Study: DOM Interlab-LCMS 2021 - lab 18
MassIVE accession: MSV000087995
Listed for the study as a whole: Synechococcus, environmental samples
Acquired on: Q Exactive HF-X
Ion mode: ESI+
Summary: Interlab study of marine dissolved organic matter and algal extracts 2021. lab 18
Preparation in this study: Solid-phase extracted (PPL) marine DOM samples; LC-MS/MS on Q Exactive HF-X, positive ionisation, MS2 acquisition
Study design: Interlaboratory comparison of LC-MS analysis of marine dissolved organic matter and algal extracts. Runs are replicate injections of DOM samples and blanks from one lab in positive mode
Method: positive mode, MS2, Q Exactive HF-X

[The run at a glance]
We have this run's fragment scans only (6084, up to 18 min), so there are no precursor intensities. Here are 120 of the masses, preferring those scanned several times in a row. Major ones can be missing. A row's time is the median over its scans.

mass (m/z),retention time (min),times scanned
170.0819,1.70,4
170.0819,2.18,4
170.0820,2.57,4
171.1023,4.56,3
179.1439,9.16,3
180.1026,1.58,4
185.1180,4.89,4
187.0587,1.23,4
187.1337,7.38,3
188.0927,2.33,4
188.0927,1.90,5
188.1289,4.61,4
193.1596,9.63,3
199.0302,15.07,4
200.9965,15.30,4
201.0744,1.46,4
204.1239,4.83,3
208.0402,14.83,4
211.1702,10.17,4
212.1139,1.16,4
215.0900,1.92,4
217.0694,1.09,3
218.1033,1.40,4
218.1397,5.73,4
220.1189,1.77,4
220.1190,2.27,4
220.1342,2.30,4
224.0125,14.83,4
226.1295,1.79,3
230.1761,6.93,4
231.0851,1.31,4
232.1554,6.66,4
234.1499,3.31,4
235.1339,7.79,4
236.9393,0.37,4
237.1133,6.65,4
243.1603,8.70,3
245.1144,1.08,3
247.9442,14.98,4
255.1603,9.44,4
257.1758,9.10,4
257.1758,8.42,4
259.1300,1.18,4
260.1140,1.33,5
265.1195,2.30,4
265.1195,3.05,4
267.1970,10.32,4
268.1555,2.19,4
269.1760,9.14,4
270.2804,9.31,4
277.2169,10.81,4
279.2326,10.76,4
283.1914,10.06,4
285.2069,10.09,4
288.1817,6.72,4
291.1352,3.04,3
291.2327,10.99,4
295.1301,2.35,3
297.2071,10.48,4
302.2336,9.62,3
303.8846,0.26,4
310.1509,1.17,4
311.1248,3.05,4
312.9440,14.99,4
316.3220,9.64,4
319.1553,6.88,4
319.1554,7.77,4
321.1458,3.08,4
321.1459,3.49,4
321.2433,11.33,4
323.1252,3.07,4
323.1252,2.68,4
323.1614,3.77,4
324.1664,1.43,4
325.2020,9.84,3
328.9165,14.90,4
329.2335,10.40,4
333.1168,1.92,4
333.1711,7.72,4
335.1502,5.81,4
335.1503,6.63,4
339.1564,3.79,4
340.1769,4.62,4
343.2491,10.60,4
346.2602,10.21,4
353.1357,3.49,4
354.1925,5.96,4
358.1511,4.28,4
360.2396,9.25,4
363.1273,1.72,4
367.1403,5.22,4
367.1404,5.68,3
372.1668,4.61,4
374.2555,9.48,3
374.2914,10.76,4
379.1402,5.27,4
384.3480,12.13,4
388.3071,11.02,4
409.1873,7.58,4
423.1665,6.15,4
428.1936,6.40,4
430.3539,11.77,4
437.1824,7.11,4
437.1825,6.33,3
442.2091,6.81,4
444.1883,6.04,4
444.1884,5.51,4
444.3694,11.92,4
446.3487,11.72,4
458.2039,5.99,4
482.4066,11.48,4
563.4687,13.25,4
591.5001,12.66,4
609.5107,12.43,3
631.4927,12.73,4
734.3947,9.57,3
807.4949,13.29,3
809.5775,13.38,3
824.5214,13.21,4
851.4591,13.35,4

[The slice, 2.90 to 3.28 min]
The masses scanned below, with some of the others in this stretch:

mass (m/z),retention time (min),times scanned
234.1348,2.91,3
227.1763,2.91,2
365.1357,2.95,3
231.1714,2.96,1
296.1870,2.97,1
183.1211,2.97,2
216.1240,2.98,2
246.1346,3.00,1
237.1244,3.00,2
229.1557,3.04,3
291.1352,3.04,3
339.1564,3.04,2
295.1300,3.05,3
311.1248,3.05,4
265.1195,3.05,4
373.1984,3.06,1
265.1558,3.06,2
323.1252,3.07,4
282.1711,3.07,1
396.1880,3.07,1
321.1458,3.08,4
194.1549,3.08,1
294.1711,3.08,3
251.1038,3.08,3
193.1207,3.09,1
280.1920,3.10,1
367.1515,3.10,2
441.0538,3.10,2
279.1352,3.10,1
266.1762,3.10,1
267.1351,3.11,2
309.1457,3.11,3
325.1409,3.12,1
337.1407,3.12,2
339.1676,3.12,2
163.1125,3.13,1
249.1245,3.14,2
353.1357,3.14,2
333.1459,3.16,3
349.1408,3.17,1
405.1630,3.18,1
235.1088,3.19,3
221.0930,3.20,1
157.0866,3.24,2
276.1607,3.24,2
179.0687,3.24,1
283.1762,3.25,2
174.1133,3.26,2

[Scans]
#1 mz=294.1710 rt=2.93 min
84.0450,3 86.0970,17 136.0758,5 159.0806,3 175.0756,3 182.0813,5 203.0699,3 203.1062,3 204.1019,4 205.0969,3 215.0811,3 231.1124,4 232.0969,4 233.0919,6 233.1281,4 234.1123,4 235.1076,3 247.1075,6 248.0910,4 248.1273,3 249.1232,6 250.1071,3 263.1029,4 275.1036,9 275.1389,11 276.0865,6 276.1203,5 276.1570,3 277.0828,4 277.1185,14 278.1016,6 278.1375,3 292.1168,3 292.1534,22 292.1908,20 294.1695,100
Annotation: Mass differences fit C3H9NO2 to 203.1062. Small ions: 86.0970 C5H12N+, 84.0450 C4H6NO+. Commonly read as 86.0970 (leucine or isoleucine immonium), though other structures fit.

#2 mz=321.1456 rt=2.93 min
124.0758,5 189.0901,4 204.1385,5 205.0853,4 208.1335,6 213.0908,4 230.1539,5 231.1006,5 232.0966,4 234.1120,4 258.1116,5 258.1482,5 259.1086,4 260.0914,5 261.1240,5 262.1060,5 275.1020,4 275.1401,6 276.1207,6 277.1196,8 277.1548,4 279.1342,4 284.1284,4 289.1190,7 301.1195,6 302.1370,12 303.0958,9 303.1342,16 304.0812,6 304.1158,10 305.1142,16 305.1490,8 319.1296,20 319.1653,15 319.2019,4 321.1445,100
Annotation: Ion formula C16H21N2O5+; adduct and structure open.

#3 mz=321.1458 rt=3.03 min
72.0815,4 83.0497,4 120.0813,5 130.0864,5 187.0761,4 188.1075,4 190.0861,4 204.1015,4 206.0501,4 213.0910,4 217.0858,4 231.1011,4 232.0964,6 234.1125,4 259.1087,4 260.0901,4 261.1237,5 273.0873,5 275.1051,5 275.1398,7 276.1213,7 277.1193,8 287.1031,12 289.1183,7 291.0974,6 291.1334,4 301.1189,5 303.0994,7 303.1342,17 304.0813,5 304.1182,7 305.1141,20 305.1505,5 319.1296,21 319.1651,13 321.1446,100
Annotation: Ion formula C16H21N2O5+; adduct and structure open. Confidence 0.98.
Assigned peaks:
- 321.1446 C16H21N2O5+ (precursor)
- 305.1141 C15H17N2O5+ loss of CH4
- 304.1182 C16H18NO5+ loss of NH3
- 303.1342 C16H19N2O4+ loss of H2O
- 291.1334 C15H19N2O4+ loss of CH2O
- 291.0974 C14H15N2O5+ loss of C2H6
- 289.1183 C15H17N2O4+ loss of CH4O
- 287.1031 C15H15N2O4+
- 277.1193 C14H17N2O4+ loss of C2H4O
- 275.1398 C15H19N2O3+ loss of CH2O2
- 275.1051 C14H15N2O4+ loss of C2H6O
- 273.0873 C14H13N2O4+
- 261.1237 C14H17N2O3+ loss of C2H4O2
- 259.1087 C14H15N2O3+ loss of C2H6O2
- 234.1125 C13H16NO3+ loss of C3H5NO2
- 232.0964 C13H14NO3+ loss of C3H7NO2
- 231.1011 C14H15O3+ loss of C2H6N2O2
- 217.0858 C13H13O3+
- 213.0910 C14H13O2+
- 204.1015 C12H14NO2+
- 190.0861 C11H12NO2+
- 188.1075 C12H14NO+
- 187.0761 C12H11O2+
- 130.0864 C6H12NO2+
- 120.0813 C8H10N+
- 83.0497 C5H7O+
- 72.0815 C4H10N+

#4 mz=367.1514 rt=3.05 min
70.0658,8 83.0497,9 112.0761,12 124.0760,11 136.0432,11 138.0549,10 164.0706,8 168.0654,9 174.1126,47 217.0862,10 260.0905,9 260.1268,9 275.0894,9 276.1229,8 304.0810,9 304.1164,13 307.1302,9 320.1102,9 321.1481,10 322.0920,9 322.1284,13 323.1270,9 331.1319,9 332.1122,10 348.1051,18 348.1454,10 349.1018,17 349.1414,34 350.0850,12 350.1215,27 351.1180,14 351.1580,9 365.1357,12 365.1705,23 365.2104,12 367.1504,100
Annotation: Best ion formula, uncertain: C17H23N2O7+. A better scan would help confirm this. Confidence 0.76.
Assigned peaks:
- 367.1504 C17H23N2O7+ (precursor)
- 351.1180 C16H19N2O7+ loss of CH4
- 349.1414 C17H21N2O6+ loss of H2O
- 322.1284 C16H20NO6+ loss of CH3NO
- 322.0920 C15H16NO7+ loss of C2H7N
- 307.1302 C15H19N2O5+ loss of C2H4O2
- 304.0810 C15H14NO6+
- 276.1229 C15H18NO4+ loss of C2H5NO3
- 275.0894 C10H15N2O7+ loss of C7H8
- 260.0905 C11H16O7+•
- 217.0862 C13H13O3+
- 174.1126 C8H16NO3+
- 168.0654 C8H10NO3+
- 164.0706 C9H10NO2+
- 138.0549 C7H8NO2+
- 124.0760 C7H10NO+
- 112.0761 C6H10NO+
- 83.0497 C5H7O+
- 70.0658 C4H8N+

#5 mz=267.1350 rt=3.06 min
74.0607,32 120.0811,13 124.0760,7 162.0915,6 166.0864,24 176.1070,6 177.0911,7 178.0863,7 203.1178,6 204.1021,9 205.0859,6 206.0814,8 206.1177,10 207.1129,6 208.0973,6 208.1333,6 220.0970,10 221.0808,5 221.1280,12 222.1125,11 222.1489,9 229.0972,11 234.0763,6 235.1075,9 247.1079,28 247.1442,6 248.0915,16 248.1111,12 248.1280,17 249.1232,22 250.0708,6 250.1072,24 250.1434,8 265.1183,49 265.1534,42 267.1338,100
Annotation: Ion formula C13H19N2O4+; adduct and structure open. Confidence 0.97.
Assigned peaks:
- 267.1338 C13H19N2O4+ (precursor)
- 250.1072 C13H16NO4+ loss of NH3
- 249.1232 C13H17N2O3+ loss of H2O
- 235.1075 C12H15N2O3+ loss of CH4O
- 222.1125 C12H16NO3+ loss of CH3NO
- 221.1280 C12H17N2O2+ loss of CH2O2
- 221.0808 C12H13O4+ loss of CH6N2
- 220.0970 C12H14NO3+ loss of CH5NO
- 208.1333 C12H18NO2+ loss of CHNO2
- 208.0973 C11H14NO3+ loss of C2H5NO
- 207.1129 C11H15N2O2+ loss of C2H4O2
- 206.1177 C12H16NO2+ loss of CH3NO2
- 206.0814 C11H12NO3+ loss of C2H7NO
- 205.0859 C12H13O3+ loss of CH6N2O
- 204.1021 C12H14NO2+ loss of CH5NO2
- 203.1178 C12H15N2O+ loss of CH2O2 + H2O
- 178.0863 C10H12NO2+ loss of C3H7NO2
- 177.0911 C11H13O2+ loss of C2H6N2O2
- 176.1070 C11H14NO+ loss of C2H5NO3
- 166.0864 C9H12NO2+
- 162.0915 C10H12NO+
- 124.0760 C7H10NO+
- 120.0811 C8H10N+
- 74.0607 C3H8NO+

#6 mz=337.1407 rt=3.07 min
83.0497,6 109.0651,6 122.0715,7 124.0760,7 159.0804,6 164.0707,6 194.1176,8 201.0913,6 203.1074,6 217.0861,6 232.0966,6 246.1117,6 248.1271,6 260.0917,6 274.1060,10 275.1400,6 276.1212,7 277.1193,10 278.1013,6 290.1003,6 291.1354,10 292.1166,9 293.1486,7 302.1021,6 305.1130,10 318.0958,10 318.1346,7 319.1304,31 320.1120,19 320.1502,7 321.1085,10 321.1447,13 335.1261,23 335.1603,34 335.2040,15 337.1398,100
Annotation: Best ion formula, uncertain: C16H21N2O6+.

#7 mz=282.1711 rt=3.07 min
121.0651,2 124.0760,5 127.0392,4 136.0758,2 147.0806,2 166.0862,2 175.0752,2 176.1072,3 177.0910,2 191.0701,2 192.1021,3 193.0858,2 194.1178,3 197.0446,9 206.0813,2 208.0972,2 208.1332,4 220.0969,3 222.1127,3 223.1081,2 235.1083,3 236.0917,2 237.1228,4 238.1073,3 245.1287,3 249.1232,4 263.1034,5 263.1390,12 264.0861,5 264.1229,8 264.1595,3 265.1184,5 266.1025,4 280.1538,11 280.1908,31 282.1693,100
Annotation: C15H24NO4+; most likely C15H23NO4 as [M+H]+. No structure assigned.

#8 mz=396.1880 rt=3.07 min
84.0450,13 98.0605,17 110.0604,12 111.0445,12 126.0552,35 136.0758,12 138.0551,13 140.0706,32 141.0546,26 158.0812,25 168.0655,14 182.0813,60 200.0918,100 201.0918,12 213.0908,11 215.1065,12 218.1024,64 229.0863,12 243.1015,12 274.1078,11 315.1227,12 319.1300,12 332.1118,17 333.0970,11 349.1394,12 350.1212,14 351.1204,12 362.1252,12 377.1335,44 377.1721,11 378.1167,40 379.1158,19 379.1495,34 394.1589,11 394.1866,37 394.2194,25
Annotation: C16H30NO10+; most likely C16H29NO10 as [M+H]+. No structure assigned. Confidence 0.83.
Assigned peaks:
- 350.1212 C14H22O10+•
- 349.1394 C14H23NO9+•
- 332.1118 C14H20O9+•
- 218.1024 C9H16NO5+
- 215.1065 C14H15O2+
- 213.0908 C14H13O2+
- 201.0918 C13H13O2+
- 200.0918 C9H14NO4+
- 182.0813 C9H12NO3+
- 168.0655 C8H10NO3+
- 158.0812 C7H12NO3+
- 141.0546 C7H9O3+
- 140.0706 C7H10NO2+
- 138.0551 C7H8NO2+
- 136.0758 C8H10NO+
- 126.0552 C6H8NO2+
- 111.0445 C6H7O2+
- 110.0604 C6H8NO+
- 98.0605 C5H8NO+
- 84.0450 C4H6NO+

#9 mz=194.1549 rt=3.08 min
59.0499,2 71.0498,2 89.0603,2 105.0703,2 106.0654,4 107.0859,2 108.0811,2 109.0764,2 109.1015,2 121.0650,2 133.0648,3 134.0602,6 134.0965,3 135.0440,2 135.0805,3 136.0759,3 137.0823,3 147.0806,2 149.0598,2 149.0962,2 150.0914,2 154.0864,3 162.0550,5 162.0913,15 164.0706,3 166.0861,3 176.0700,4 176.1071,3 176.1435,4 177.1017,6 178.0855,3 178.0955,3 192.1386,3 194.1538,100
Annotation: C12H20NO+; most likely C12H19NO as [M+H]+. No structure assigned.

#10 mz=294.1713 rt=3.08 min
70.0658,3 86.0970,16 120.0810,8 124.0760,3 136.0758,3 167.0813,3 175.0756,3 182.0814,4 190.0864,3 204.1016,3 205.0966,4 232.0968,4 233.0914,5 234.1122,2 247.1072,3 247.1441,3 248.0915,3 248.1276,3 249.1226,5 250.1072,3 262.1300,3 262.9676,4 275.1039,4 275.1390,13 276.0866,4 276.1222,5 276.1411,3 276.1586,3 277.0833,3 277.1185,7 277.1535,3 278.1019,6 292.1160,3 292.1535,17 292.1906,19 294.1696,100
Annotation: Small ions: 120.0810 C8H10N+, 86.0970 C5H12N+, 70.0658 C4H8N+. Commonly read as 120.0810 (phenylalanine immonium), 86.0970 (leucine or isoleucine immonium), 70.0658 (proline immonium), though other structures fit.

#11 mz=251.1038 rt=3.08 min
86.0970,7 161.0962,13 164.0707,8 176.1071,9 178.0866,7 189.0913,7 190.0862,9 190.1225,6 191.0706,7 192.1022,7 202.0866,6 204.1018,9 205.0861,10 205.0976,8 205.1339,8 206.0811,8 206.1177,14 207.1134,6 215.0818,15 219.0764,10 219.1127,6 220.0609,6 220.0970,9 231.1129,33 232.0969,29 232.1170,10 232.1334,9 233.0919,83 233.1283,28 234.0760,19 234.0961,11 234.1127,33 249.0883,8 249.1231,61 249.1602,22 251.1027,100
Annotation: Best ion formula, uncertain: C12H15N2O4+. A better scan would help confirm this.

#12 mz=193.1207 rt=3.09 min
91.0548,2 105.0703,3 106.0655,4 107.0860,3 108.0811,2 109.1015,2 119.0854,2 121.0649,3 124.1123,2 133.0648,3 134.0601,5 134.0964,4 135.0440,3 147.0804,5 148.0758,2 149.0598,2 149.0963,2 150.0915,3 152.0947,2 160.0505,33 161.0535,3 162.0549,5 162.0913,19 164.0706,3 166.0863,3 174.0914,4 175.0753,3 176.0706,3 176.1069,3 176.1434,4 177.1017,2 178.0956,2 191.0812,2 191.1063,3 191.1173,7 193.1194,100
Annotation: Small ions: 134.0964 C9H12N+, 124.1123 C8H14N+, 119.0854 C9H11+, 109.1015 C8H13+.

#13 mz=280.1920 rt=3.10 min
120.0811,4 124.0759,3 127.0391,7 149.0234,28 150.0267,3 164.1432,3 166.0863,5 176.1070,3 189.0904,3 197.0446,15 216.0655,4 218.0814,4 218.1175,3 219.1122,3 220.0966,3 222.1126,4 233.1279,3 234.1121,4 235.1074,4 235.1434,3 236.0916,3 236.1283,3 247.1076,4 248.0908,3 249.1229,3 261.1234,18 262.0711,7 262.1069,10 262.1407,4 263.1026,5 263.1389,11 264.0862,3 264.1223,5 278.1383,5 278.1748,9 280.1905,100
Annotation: Small ions: 164.1432 C11H18N+, 120.0811 C8H10N+.

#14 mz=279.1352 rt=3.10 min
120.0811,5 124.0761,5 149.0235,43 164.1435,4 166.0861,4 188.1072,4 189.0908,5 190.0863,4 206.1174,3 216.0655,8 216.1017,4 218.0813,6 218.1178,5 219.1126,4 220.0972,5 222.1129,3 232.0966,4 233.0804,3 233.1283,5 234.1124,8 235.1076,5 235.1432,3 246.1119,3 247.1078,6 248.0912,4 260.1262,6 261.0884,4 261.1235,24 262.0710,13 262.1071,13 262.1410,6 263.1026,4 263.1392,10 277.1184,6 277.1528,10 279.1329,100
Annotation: Mass differences fit H2O to 261.1235, CH4O to 247.1078, CH3NO to 234.1124, CH2O2 to 233.1283. Small ions: 164.1435 C11H18N+, 120.0811 C8H10N+.

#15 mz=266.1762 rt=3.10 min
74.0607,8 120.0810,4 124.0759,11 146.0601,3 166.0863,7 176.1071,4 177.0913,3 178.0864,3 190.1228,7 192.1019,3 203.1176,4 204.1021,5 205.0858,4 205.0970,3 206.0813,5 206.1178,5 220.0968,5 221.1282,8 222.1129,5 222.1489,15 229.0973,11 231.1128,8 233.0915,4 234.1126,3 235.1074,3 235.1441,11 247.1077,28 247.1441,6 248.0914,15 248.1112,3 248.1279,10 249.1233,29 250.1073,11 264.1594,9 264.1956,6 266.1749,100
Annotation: Best ion formula, uncertain: C15H24NO3+. A better scan would help confirm this.

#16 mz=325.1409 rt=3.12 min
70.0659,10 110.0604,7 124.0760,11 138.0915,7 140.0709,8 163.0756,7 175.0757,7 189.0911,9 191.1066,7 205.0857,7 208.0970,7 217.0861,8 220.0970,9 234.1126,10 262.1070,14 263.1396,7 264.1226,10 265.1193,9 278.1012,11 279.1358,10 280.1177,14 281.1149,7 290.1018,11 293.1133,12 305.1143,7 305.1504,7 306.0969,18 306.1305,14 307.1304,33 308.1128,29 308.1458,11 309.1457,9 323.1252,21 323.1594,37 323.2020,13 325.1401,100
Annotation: Ion formula C15H21N2O6+; adduct and structure open. Confidence 0.98.
Assigned peaks:
- 325.1401 C15H21N2O6+ (precursor)
- 308.1128 C15H18NO6+ loss of NH3
- 307.1304 C15H19N2O5+ loss of H2O
- 293.1133 C14H17N2O5+ loss of CH4O
- 290.1018 C15H16NO5+ loss of H2O + NH3
- 281.1149 C13H17N2O5+ loss of C2H4O
- 280.1177 C14H18NO5+ loss of CH3NO
- 279.1358 C14H19N2O4+ loss of CH2O2
- 265.1193 C13H17N2O4+ loss of C2H4O2
- 264.1226 C14H18NO4+ loss of CH3NO2
- 263.1396 C14H19N2O3+ loss of CH2O3
- 262.1070 C14H16NO4+ loss of CH5NO2
- 234.1126 C13H16NO3+ loss of C2H5NO3
- 220.0970 C12H14NO3+
- 217.0861 C13H13O3+
- 208.0970 C11H14NO3+
- 205.0857 C12H13O3+
- 191.1066 C12H15O2+
- 189.0911 C12H13O2+
- 175.0757 C11H11O2+
- 163.0756 C10H11O2+
- 140.0709 C7H10NO2+
- 138.0915 C8H12NO+
- 124.0760 C7H10NO+
- 110.0604 C6H8NO+
- 70.0659 C4H8N+

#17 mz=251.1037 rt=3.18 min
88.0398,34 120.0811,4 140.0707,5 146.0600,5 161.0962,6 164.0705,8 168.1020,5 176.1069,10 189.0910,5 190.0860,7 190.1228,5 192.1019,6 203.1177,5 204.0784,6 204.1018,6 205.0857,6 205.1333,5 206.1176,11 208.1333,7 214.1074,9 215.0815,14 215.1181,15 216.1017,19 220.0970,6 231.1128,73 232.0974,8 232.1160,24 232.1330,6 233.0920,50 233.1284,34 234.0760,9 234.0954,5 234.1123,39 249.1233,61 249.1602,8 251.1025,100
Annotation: Best ion formula, uncertain: C12H15N2O4+.

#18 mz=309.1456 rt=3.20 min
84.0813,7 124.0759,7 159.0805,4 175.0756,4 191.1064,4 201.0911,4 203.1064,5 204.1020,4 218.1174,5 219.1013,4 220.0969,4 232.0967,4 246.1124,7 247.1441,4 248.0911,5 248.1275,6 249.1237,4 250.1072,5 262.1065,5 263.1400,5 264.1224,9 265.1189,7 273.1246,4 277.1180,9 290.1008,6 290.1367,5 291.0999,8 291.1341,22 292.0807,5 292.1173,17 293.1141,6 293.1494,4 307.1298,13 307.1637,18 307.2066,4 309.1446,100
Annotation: Best ion formula, uncertain: C15H21N2O5+. Confidence 0.58.
Assigned peaks:
- 309.1446 C15H21N2O5+ (precursor)
- 293.1141 C14H17N2O5+ loss of CH4
- 291.1341 C15H19N2O4+ loss of H2O
- 277.1180 C14H17N2O4+ loss of CH4O
- 273.1246 C15H17N2O3+ loss of 2 H2O
- 265.1189 C13H17N2O4+ loss of C2H4O
- 263.1400 C14H19N2O3+ loss of CH2O2
- 250.1072 C13H16NO4+ loss of C2H5NO
- 249.1237 C13H17N2O3+ loss of C2H4O2
- 247.1441 C14H19N2O2+ loss of CH2O3
- 246.1124 C14H16NO3+ loss of CH5NO2
- 232.0967 C13H14NO3+ loss of C2H7NO2
- 220.0969 C12H14NO3+ loss of C3H7NO2
- 219.1013 C13H15O3+ loss of C2H6N2O2
- 218.1174 C13H16NO2+ loss of C2H5NO3
- 204.1020 C12H14NO2+
- 203.1064 C13H15O2+
- 201.0911 C13H13O2+
- 191.1064 C12H15O2+
- 175.0756 C11H11O2+
- 159.0805 C11H11O+
- 124.0759 C7H10NO+
- 84.0813 C5H10N+

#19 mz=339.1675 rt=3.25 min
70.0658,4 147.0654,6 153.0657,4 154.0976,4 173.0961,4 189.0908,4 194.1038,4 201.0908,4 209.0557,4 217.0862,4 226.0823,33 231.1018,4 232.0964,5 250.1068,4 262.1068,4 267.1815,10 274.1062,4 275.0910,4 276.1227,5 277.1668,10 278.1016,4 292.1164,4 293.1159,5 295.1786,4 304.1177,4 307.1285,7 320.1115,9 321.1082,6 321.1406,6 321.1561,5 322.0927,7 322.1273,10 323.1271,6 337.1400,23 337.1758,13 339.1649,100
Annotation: Mass differences fit H2O to 321.1561, CO2 to 295.1786. Small ions: 154.0976 C7H12N3O+, 70.0658 C4H8N+.

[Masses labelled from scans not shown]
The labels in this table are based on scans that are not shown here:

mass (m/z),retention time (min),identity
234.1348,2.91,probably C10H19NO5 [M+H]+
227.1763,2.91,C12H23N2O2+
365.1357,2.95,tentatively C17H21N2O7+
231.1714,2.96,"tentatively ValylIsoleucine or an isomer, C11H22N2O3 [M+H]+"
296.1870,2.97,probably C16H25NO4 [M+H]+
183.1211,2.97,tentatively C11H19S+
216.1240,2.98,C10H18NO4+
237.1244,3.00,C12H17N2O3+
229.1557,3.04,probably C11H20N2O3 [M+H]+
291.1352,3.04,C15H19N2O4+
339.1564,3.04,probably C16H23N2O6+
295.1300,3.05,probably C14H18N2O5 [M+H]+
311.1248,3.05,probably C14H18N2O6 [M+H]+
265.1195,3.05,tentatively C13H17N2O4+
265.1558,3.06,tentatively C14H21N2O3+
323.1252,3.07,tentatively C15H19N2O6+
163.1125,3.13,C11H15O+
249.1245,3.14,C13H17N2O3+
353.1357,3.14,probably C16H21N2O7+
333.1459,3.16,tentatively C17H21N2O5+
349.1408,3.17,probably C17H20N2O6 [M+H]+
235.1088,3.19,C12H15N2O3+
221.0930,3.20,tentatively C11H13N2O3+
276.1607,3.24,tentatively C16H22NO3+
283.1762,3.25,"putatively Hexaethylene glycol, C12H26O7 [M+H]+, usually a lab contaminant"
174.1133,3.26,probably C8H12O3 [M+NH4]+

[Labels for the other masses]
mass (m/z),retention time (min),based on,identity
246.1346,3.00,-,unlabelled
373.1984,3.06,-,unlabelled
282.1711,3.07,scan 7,probably C15H23NO4 [M+H]+
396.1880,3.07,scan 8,probably C16H29NO10 [M+H]+
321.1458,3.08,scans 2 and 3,probably C16H21N2O5+
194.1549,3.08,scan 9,probably C12H19NO [M+H]+
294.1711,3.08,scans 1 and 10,unlabelled
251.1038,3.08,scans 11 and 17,tentatively C12H15N2O4+
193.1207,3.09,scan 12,unlabelled
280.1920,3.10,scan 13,unlabelled
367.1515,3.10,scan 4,tentatively C17H23N2O7+
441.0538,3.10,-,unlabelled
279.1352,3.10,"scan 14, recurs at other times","unlabelled (perhaps background, or a peak's tail)"
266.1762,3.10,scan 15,tentatively C15H24NO3+
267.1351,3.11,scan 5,C13H19N2O4+
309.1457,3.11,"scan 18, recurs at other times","tentatively C15H21N2O5+ (perhaps background, or a peak's tail)"
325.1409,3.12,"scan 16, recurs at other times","C15H21N2O6+ (perhaps background, or a peak's tail)"
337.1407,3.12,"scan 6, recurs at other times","tentatively C16H21N2O6+ (perhaps background, or a peak's tail)"
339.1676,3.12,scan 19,unlabelled
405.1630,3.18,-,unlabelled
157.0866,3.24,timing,probably [M+H]+ of the molecule that gives 174.1133 (C8H12O3)
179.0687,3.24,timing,probably [M+Na]+ of the molecule that gives 174.1133 (C8H12O3)

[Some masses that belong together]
- At 3.26 min, 3 masses probably come from one molecule, C8H12O3: 174.1133 [M+NH4]+, 157.0866 [M+H]+ and 179.0687 [M+Na]+.